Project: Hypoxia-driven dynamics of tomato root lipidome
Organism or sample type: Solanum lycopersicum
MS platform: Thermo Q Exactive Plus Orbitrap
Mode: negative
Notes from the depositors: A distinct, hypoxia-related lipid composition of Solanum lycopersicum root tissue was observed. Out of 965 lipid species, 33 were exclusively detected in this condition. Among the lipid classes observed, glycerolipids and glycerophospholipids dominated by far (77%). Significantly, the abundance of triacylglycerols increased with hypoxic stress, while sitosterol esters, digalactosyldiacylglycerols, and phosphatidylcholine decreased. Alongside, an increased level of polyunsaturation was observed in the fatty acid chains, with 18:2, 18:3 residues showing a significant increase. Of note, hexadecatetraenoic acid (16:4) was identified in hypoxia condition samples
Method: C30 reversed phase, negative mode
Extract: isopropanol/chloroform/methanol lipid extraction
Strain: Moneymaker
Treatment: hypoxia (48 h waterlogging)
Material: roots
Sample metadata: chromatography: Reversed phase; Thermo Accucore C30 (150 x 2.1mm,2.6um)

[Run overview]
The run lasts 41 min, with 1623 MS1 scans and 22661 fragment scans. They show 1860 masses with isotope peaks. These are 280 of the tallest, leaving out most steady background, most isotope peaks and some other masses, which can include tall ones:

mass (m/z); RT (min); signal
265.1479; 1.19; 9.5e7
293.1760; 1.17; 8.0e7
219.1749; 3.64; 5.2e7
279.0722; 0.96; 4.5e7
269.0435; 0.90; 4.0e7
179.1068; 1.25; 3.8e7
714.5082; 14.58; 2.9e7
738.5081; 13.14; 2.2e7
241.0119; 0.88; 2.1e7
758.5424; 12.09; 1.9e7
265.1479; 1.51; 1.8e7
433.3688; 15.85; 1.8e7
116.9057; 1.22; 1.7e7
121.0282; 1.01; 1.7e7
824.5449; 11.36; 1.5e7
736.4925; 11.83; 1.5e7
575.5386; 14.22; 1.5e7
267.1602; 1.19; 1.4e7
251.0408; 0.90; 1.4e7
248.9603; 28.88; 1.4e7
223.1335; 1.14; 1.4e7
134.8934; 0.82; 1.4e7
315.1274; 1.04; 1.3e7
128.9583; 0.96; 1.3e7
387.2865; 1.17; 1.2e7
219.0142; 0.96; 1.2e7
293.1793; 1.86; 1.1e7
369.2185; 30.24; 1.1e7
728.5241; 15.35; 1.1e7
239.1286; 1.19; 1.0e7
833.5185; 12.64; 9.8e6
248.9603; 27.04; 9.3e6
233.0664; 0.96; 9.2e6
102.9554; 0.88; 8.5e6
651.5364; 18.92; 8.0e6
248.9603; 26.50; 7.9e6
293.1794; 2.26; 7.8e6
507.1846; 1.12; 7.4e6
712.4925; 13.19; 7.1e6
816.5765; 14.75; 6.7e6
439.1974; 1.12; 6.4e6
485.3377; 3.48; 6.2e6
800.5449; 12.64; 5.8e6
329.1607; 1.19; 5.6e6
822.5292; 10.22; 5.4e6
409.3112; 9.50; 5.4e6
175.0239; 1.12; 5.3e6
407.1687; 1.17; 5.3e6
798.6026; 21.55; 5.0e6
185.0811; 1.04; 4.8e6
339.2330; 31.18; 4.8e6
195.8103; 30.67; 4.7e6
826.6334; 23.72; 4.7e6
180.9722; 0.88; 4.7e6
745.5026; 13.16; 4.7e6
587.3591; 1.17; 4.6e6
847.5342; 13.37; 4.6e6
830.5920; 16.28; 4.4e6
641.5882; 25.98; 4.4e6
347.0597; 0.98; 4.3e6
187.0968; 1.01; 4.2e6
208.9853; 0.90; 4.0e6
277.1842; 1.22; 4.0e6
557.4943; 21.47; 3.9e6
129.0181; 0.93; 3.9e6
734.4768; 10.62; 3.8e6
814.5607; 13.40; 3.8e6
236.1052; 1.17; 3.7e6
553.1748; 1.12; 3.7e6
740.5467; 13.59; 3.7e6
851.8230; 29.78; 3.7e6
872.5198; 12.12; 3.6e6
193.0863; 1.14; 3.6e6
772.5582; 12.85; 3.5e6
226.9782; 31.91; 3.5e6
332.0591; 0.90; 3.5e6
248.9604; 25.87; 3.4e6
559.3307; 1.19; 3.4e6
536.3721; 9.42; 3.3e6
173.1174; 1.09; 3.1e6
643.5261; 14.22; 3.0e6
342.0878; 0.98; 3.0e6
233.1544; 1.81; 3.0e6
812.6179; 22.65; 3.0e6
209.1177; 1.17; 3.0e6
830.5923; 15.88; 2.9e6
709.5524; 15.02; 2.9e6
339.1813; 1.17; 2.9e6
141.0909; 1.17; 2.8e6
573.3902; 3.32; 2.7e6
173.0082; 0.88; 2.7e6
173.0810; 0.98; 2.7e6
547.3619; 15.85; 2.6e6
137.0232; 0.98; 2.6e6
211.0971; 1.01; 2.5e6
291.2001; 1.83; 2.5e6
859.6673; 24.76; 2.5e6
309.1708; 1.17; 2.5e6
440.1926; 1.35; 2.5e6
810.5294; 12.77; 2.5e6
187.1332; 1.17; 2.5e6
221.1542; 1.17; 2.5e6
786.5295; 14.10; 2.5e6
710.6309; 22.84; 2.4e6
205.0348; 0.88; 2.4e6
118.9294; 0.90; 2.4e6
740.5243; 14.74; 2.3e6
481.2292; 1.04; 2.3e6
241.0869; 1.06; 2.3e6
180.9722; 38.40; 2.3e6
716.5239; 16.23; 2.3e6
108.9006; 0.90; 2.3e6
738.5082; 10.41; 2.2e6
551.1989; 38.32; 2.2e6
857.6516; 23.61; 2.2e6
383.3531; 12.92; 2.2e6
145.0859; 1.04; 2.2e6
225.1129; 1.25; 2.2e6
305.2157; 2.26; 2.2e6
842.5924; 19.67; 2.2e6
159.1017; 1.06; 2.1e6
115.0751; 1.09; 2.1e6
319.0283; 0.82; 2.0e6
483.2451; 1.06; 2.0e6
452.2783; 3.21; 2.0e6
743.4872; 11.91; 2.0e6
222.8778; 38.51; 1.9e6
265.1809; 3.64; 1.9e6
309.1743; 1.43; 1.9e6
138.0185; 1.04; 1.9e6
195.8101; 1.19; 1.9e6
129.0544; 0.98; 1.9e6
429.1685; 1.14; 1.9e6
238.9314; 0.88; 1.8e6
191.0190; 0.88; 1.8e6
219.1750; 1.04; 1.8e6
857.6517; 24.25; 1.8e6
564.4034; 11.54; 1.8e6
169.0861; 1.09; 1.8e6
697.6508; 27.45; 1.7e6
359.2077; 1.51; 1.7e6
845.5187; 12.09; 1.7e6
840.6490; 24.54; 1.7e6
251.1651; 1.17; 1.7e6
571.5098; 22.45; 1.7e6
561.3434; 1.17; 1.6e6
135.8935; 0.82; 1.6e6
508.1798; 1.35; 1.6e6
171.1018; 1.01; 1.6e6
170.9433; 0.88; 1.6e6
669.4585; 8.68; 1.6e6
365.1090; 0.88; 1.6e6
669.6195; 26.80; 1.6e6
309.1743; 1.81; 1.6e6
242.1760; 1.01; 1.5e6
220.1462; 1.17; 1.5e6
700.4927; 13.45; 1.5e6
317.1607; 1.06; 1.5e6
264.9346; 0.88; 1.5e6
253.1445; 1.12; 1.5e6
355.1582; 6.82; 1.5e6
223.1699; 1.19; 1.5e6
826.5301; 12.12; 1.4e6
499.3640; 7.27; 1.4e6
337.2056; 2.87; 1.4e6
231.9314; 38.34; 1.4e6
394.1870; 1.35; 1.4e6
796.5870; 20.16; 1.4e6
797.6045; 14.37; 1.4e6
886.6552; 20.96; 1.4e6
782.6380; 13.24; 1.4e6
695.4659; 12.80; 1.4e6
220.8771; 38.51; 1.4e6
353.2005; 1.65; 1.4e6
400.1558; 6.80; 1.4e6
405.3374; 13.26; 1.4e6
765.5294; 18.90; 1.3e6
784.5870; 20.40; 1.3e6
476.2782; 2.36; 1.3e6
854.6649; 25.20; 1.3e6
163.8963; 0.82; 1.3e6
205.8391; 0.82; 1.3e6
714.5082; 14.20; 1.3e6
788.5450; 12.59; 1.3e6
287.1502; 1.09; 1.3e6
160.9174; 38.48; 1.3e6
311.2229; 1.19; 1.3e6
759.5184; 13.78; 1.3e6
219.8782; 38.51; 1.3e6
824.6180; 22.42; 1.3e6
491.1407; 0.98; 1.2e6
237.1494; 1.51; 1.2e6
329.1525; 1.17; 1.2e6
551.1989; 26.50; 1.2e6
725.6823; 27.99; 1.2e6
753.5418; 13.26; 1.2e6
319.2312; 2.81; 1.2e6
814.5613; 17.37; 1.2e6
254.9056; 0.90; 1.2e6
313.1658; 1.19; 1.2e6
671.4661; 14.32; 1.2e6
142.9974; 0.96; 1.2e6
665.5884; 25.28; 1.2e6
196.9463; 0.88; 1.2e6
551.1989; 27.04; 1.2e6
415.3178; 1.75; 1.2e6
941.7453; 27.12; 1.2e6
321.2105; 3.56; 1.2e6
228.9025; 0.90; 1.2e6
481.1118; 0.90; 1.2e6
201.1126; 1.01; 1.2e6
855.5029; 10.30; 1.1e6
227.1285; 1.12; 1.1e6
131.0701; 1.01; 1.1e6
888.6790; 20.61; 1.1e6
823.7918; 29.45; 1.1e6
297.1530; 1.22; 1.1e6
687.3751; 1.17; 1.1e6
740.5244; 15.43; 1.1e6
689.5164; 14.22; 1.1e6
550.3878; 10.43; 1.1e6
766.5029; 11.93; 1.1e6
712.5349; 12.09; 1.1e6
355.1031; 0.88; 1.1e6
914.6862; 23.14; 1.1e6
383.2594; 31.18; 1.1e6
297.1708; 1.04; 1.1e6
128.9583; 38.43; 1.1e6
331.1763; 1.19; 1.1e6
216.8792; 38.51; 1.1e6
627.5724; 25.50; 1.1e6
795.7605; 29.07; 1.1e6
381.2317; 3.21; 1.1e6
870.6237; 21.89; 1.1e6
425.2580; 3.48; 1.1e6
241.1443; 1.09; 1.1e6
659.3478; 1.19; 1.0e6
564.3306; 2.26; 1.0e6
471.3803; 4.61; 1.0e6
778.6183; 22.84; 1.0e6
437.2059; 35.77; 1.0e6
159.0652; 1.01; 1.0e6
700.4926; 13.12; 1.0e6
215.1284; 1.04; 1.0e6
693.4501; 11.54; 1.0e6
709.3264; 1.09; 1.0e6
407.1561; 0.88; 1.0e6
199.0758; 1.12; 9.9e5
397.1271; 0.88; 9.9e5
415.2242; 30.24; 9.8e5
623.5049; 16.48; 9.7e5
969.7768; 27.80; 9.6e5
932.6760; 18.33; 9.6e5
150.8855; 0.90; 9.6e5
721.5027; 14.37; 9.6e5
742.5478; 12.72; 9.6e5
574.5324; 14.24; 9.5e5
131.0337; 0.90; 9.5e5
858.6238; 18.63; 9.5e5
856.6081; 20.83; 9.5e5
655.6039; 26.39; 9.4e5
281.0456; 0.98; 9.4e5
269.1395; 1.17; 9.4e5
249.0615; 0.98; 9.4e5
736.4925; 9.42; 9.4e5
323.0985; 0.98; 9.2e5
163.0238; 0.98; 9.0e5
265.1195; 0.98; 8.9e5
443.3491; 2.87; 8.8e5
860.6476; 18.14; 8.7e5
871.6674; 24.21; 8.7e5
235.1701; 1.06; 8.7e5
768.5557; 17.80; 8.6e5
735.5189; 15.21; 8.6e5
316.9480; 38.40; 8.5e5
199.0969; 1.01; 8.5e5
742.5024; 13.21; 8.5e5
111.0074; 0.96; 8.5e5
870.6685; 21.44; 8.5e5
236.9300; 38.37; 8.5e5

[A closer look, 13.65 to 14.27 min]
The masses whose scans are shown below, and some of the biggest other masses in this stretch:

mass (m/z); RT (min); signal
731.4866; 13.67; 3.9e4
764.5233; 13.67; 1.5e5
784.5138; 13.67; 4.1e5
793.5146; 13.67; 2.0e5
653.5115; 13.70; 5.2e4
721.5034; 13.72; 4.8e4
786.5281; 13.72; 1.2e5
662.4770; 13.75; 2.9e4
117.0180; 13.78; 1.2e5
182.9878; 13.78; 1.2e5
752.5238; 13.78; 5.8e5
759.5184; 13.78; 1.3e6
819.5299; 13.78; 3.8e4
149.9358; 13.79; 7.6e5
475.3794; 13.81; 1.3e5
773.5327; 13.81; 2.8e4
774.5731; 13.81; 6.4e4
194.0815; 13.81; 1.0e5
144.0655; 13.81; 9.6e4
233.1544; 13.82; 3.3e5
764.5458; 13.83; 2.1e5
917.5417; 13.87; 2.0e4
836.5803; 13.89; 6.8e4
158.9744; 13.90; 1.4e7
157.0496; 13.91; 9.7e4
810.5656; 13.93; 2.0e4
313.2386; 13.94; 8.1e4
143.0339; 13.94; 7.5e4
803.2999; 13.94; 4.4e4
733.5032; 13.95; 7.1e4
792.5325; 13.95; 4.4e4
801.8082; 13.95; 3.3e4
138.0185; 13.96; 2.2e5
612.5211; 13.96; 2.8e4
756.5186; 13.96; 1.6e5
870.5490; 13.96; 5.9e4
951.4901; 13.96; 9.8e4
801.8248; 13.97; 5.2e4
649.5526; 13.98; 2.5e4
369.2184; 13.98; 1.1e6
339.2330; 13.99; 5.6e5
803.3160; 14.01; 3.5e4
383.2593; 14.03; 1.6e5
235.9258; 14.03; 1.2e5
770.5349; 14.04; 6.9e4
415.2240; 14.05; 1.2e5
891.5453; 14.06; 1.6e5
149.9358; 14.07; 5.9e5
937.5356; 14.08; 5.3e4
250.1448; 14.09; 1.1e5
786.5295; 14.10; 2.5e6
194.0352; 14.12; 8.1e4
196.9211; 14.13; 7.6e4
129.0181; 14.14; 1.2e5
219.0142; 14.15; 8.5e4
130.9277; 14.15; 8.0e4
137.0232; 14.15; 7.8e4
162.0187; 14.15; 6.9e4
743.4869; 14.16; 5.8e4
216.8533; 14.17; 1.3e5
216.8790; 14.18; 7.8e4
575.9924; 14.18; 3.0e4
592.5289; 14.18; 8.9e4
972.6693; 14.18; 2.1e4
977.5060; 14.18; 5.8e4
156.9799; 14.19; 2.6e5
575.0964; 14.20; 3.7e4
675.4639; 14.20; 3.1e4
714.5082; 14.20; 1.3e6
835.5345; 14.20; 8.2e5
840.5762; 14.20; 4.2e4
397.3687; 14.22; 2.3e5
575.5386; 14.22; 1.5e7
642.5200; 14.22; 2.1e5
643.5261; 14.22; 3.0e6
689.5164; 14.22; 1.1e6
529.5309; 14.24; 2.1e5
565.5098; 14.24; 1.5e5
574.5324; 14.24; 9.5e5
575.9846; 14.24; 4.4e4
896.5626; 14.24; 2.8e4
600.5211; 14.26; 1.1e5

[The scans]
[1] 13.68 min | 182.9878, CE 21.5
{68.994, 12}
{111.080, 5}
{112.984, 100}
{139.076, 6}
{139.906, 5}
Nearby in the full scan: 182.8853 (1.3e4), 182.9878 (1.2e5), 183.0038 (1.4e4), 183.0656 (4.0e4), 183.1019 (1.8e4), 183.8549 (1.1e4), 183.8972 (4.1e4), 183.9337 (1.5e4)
Reads as inorganic or metal-containing ion. A better scan would help confirm this.

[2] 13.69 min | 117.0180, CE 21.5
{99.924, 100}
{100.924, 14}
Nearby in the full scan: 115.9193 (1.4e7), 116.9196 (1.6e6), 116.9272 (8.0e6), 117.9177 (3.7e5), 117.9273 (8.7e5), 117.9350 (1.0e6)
Reads as inorganic or metal-containing ion. A better scan would help confirm this. The spectrum may be mixed.

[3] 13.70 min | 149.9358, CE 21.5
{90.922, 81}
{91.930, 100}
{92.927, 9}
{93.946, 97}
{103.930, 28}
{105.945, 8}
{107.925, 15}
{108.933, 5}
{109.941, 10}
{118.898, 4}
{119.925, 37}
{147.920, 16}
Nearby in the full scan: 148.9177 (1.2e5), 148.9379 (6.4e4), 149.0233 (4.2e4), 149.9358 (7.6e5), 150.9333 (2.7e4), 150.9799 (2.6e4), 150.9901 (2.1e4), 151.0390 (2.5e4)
Reads as inorganic or metal-containing ion.

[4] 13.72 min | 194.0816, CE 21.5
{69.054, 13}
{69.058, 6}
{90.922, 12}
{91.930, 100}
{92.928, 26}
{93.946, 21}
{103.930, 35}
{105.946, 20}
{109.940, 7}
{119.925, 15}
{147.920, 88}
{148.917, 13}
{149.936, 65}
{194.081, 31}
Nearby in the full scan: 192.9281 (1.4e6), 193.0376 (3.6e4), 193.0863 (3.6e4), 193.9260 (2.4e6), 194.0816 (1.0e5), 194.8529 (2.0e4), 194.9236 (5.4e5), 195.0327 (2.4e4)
Reads as inorganic or metal-containing ion. The spectrum may be mixed.

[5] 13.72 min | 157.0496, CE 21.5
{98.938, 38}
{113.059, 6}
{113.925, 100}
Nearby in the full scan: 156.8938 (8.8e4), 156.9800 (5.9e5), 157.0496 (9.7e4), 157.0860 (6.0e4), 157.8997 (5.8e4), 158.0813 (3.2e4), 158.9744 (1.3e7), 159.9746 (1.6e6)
Reads as inorganic or metal-containing ion. The spectrum may be mixed.

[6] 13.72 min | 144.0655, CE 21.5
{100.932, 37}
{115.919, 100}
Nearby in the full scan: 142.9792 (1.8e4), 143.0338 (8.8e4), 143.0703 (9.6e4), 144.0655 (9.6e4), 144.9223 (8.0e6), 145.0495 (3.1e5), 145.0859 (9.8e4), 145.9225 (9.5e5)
Reads as inorganic or metal-containing ion.

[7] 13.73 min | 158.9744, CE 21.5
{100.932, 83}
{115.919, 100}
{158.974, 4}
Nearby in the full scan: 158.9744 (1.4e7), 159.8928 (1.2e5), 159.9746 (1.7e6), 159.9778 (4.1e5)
Reads as inorganic or metal-containing ion.

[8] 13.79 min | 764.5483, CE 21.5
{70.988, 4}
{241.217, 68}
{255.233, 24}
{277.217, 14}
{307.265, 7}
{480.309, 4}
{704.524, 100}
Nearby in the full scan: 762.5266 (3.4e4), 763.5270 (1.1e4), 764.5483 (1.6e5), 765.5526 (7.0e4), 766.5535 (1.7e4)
Likely formula C39H78NO8P ([M+HCOO]-, ion C40H79NO10P-). Likely class: Glycerophospholipids.
Peaks: 704.524: C38H75NO8P- (loss of C2H4O2) | 480.309: C23H47NO7P- | 307.265: C20H35O2- | 277.217: C18H29O2- | 255.233: C16H31O2- | 241.217: C15H29O2-

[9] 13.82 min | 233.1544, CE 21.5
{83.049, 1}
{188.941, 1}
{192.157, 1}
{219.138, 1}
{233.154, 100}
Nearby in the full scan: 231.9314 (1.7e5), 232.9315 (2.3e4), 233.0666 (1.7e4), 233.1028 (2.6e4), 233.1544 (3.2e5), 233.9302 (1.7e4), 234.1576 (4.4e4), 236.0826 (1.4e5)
Tentative composition C15H21O2-. A better scan would help confirm this.

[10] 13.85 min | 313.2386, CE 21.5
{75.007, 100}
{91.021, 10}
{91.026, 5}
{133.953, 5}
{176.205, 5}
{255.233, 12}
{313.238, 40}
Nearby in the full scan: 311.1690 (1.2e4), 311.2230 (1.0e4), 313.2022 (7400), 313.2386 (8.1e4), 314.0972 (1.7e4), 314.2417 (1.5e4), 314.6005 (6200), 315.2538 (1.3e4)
Likely formula C18H34O4 ([M-H]-, ion C18H33O4-). Much of the strong signal is not assigned to this ion.

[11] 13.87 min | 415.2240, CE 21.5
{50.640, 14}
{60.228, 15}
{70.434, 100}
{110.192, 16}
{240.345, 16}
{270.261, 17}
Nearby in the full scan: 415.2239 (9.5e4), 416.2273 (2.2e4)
Tentative composition C23H31N2O5-. A better scan would help confirm this. Much of the strong signal is not assigned to this ion.

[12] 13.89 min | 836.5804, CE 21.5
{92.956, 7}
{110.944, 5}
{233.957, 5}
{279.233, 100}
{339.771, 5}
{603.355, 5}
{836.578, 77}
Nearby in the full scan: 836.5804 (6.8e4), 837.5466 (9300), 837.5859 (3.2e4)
Tentative composition C47H83NO9P-.
Possible structures for C47H84NO9P [M-H]- (probability): CCCCCC=CCC=CCCCCCCCC(=O)OCC(COP(=O)(O)OCCNC(=O)CCCCC)OC(=O)CCCCCCCC=CCC=CCCCCC 0.11 | CCCCCC=CCC=CCCCCCCCC(=O)NCCOP(=O)(O)OCC(COC(=O)CCCCCCCC=CCC=CCCCCC)OC(=O)CCCCC 0.04 | CCCCCC=CCC=CCCCCCCCC(=O)OCC(COP(=O)(O)OCCNC(=O)CCCCC)OC(=O)CCCCCCCC=CC=CCCCCCC 0.03 | not listed 0.82
Peaks: 836.578: C47H83NO9P- (precursor) | 279.233: C18H31O2-

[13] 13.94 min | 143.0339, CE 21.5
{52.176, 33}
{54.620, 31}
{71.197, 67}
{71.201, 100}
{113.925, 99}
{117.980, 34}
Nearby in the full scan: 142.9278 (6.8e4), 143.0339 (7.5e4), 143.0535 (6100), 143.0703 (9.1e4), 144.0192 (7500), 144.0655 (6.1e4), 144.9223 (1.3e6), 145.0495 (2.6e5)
Reads as inorganic or metal-containing ion. A better scan would help confirm this. The spectrum may be mixed.

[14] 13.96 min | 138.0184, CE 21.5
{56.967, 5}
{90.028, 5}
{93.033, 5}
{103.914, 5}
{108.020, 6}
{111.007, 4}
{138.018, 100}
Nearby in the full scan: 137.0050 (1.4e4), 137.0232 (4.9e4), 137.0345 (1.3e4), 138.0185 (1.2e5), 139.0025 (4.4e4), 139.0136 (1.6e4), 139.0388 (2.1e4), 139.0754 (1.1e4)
Reads as inorganic or metal-containing ion. A better scan would help confirm this.

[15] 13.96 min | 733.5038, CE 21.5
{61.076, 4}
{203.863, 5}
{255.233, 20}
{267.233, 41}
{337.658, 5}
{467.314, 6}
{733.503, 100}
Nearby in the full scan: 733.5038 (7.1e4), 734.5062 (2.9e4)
Tentative composition C39H74O10P-.
Peaks: 733.503: C39H74O10P- (precursor) | 467.314: C23H48O7P- | 267.233: C17H31O2- | 255.233: C16H31O2-

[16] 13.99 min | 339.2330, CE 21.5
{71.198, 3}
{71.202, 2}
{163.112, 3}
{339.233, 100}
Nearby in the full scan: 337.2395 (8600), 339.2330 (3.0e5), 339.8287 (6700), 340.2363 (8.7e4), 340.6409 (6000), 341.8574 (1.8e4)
The ion is C23H31O2-. A better scan would help confirm this.

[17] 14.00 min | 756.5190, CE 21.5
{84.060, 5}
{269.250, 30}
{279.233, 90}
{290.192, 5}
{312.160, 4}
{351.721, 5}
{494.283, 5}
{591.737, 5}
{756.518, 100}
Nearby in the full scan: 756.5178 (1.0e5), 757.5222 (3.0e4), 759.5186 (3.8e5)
Likely formula C41H76NO9P ([M-H]-, ion C41H75NO9P-).
Peaks: 756.518: C41H75NO9P- (precursor) | 312.160: C19H22NO3- | 290.192: C21H24N- | 279.233: C18H31O2-

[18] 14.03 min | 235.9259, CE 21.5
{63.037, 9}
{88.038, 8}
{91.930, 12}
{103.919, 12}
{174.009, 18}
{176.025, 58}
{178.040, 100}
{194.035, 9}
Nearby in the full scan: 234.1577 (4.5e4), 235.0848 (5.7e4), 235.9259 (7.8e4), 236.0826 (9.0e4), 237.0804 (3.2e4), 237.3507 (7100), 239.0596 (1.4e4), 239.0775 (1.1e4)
Reads as inorganic or metal-containing ion. A better scan would help confirm this. The spectrum may be mixed.

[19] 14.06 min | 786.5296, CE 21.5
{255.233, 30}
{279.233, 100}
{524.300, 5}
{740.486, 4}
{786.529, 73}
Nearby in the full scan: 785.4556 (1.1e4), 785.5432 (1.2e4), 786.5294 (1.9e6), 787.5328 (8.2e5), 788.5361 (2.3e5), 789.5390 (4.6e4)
Likely formula C42H78NO10P ([M-H]-, ion C42H77NO10P-). Likely class: Glycerophospholipids.
Possible structures for C42H78NO10P [M-H]- (probability): CCCCCC=CCC=CCCCCCCCC(=O)OC(COC(=O)CCCCCCCCCCCCCCC)COP(=O)(O)OCCNC(C)C(=O)O 0.07 | CCCCCC=CCC=CCCCCCCCC(=O)OC(COC(=O)CCCCCCCCCCCCCCC)COP(=O)(O)OCCNC(=O)OCC (in silico) 0.04 | not listed 0.89
Peaks: 786.529: C42H77NO10P- (precursor) | 740.486: C40H71NO9P- (loss of C2H6O) | 524.300: C24H47NO9P- | 279.233: C18H31O2- | 255.233: C16H31O2-

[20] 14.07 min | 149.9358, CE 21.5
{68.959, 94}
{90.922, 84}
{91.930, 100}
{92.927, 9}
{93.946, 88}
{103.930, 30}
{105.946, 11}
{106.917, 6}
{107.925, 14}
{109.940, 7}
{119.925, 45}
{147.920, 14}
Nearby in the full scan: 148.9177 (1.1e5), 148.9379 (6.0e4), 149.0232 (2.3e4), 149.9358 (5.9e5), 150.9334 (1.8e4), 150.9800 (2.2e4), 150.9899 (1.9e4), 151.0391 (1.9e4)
Reads as inorganic or metal-containing ion.

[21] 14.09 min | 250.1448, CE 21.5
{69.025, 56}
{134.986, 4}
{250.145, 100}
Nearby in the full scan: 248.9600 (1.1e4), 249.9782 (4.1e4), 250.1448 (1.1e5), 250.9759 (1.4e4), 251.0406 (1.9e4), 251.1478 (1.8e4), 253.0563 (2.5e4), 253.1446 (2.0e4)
Reads as inorganic or metal-containing ion. A better scan would help confirm this.

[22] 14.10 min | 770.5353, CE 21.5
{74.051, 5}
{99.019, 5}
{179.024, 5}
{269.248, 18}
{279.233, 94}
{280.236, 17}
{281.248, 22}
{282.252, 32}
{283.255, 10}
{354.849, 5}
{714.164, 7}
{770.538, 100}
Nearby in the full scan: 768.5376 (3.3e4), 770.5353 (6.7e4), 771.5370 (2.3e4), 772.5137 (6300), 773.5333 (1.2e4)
Likely formula C42H78NO9P ([M-H]-, ion C42H77NO9P-). Likely class: Glycerophospholipids. A better scan would help confirm this.
Peaks: 770.538: C42H77NO9P- (precursor) | 281.248: C18H33O2- | 279.233: C18H31O2- | 269.248: C17H33O2-

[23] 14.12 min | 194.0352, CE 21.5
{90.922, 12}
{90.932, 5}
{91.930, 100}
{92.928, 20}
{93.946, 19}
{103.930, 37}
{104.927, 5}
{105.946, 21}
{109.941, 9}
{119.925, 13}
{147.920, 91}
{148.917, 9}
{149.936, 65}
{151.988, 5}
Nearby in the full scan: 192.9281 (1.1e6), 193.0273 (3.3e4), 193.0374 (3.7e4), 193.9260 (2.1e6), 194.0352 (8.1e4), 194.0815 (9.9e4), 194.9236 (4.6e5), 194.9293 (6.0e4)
Reads as inorganic or metal-containing ion. The spectrum may be mixed.

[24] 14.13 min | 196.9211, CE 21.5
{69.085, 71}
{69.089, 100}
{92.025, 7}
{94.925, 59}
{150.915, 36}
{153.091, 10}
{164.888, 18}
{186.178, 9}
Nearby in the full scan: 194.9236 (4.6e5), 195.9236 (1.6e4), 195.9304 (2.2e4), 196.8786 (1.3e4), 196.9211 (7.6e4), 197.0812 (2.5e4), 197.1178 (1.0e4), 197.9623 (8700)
Reads as inorganic or metal-containing ion. A better scan would help confirm this.

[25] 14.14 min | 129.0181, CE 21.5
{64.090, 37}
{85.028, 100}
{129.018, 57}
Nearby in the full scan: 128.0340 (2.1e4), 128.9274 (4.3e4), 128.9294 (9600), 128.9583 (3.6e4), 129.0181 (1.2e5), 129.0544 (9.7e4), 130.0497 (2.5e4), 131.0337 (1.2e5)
Reads as inorganic or metal-containing ion. A better scan would help confirm this. The spectrum may be mixed.

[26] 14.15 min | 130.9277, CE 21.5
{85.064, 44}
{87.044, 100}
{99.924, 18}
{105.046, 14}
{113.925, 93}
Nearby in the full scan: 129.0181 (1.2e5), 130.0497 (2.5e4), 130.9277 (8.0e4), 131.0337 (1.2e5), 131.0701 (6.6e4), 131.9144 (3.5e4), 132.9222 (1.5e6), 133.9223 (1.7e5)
Reads as inorganic or metal-containing ion. The spectrum may be mixed.

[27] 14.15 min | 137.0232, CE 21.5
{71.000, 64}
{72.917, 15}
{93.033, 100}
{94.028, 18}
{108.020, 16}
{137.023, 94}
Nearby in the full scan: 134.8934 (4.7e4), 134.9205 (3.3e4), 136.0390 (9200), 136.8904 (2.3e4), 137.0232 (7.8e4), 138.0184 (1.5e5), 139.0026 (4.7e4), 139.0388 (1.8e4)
Losses from the precursor: CO2 to 93.033.

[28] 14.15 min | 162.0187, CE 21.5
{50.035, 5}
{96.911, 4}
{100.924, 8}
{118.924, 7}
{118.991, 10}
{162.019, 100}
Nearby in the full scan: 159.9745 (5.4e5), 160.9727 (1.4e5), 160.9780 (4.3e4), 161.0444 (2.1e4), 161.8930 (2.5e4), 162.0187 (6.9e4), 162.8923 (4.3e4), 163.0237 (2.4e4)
Reads as inorganic or metal-containing ion. A better scan would help confirm this.

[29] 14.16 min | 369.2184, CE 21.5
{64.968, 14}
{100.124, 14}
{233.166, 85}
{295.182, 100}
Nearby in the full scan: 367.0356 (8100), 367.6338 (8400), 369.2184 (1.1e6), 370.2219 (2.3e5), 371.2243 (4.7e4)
Tentative composition C22H29N2O3-. A better scan would help confirm this.
Peaks: 295.182: C19H23N2O- (loss of C3H6O2) | 233.166: C14H21N2O-

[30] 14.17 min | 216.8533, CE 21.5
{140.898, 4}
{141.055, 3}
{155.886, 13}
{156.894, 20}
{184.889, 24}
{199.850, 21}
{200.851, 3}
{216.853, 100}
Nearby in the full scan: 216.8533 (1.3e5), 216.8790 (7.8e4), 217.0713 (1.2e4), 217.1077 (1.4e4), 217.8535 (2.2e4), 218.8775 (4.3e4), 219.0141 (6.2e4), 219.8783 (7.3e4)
Reads as inorganic or metal-containing ion.

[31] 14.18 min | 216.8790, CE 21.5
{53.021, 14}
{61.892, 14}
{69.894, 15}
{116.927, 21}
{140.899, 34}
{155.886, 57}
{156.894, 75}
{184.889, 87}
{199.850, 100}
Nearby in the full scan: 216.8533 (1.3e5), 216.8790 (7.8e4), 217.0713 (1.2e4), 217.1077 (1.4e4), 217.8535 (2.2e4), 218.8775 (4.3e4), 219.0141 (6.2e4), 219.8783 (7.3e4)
Reads as inorganic or metal-containing ion. The spectrum may be mixed.

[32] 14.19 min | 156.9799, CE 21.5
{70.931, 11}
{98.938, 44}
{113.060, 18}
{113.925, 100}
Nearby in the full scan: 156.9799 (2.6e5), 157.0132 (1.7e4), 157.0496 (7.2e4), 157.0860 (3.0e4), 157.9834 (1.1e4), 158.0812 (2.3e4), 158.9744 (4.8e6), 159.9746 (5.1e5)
Reads as inorganic or metal-containing ion.

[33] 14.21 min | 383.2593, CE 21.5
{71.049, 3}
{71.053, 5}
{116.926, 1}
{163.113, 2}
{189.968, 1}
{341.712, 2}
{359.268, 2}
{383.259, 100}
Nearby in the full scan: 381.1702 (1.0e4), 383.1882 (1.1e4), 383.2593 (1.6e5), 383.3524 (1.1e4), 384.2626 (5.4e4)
The ion is C25H35O3-. A better scan would help confirm this.

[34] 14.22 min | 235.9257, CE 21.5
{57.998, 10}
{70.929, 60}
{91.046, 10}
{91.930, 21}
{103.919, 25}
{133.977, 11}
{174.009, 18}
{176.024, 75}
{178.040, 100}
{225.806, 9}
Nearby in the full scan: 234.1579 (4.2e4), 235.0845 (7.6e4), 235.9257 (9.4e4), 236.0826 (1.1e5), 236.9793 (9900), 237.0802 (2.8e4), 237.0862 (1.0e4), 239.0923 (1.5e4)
Reads as inorganic or metal-containing ion. A better scan would help confirm this. The spectrum may be mixed.

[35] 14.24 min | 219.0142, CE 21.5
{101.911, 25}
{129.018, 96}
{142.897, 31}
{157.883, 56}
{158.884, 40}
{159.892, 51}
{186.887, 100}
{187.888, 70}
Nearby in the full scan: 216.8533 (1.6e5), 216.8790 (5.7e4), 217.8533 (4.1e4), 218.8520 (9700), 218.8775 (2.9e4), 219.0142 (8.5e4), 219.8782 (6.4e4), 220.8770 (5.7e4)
Reads as inorganic or metal-containing ion.

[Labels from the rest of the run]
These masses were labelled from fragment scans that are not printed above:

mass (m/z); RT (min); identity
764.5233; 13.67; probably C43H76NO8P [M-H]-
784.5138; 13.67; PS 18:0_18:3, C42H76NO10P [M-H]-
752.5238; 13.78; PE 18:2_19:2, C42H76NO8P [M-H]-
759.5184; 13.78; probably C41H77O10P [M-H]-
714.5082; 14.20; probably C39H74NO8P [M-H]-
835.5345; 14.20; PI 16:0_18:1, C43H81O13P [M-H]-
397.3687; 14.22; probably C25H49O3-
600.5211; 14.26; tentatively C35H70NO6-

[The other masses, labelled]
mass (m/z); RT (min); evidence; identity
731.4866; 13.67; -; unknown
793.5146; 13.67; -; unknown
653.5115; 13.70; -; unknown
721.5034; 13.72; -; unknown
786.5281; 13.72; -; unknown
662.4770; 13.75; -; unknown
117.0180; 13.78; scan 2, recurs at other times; probably an inorganic or metal-containing ion (perhaps background, or a peak's tail)
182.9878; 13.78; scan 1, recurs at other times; probably an inorganic or metal-containing ion (perhaps background, or a peak's tail)
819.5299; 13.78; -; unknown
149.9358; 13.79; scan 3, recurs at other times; probably an inorganic or metal-containing ion (perhaps background, or a peak's tail)
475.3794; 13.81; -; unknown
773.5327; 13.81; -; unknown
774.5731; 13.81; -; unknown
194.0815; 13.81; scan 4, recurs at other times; probably an inorganic or metal-containing ion (perhaps background, or a peak's tail)
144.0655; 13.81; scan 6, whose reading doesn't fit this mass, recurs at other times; unknown (perhaps background, or a peak's tail)
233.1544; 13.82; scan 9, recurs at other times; tentatively C15H21O2- (perhaps background, or a peak's tail)
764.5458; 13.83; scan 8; probably C39H78NO8P [M+HCOO]-
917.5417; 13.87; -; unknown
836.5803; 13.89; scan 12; tentatively C47H83NO9P-
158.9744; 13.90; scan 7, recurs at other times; probably an inorganic or metal-containing ion (perhaps background, or a peak's tail)
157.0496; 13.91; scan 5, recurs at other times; probably an inorganic or metal-containing ion (perhaps background, or a peak's tail)
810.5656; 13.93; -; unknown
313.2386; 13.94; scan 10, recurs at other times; probably C18H34O4 [M-H]- (the spectrum may be mixed) (perhaps background, or a peak's tail)
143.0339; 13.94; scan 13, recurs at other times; probably an inorganic or metal-containing ion (perhaps background, or a peak's tail)
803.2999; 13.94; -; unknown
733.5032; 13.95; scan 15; tentatively C39H74O10P-
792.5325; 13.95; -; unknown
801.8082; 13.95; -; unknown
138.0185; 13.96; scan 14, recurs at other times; probably an inorganic or metal-containing ion (perhaps background, or a peak's tail)
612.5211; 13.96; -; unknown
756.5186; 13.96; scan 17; probably C41H76NO9P [M-H]-
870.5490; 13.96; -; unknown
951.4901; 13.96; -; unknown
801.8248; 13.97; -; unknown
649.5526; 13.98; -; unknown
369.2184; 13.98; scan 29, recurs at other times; tentatively C22H29N2O3- (perhaps background, or a peak's tail)
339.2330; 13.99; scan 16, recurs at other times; probably C23H31O2- (perhaps background, or a peak's tail)
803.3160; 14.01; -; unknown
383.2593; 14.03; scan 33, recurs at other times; probably C25H35O3- (perhaps background, or a peak's tail)
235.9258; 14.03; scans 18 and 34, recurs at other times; probably an inorganic or metal-containing ion (perhaps background, or a peak's tail)
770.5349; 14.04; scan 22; probably C42H78NO9P [M-H]-
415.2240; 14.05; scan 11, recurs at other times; tentatively C23H31N2O5- (the spectrum may be mixed) (perhaps background, or a peak's tail)
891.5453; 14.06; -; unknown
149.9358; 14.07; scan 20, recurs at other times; probably an inorganic or metal-containing ion (perhaps background, or a peak's tail)
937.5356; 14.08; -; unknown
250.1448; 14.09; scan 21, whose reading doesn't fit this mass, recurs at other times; unknown (perhaps background, or a peak's tail)
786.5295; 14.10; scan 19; probably C42H78NO10P [M-H]-
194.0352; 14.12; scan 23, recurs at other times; probably an inorganic or metal-containing ion (perhaps background, or a peak's tail)
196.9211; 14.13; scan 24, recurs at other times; probably an inorganic or metal-containing ion (perhaps background, or a peak's tail)
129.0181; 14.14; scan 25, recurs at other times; probably an inorganic or metal-containing ion (perhaps background, or a peak's tail)
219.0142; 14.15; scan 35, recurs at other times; probably an inorganic or metal-containing ion (perhaps background, or a peak's tail)
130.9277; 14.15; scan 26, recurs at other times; probably an inorganic or metal-containing ion (perhaps background, or a peak's tail)
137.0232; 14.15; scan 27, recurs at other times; unknown (perhaps background, or a peak's tail)
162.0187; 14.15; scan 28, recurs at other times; probably an inorganic or metal-containing ion (perhaps background, or a peak's tail)
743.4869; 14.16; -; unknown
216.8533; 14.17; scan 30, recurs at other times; probably an inorganic or metal-containing ion (perhaps background, or a peak's tail)
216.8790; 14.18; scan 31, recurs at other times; probably an inorganic or metal-containing ion (perhaps background, or a peak's tail)
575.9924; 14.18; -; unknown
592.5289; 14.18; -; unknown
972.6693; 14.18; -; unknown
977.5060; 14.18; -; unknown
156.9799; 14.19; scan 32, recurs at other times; probably an inorganic or metal-containing ion (perhaps background, or a peak's tail)
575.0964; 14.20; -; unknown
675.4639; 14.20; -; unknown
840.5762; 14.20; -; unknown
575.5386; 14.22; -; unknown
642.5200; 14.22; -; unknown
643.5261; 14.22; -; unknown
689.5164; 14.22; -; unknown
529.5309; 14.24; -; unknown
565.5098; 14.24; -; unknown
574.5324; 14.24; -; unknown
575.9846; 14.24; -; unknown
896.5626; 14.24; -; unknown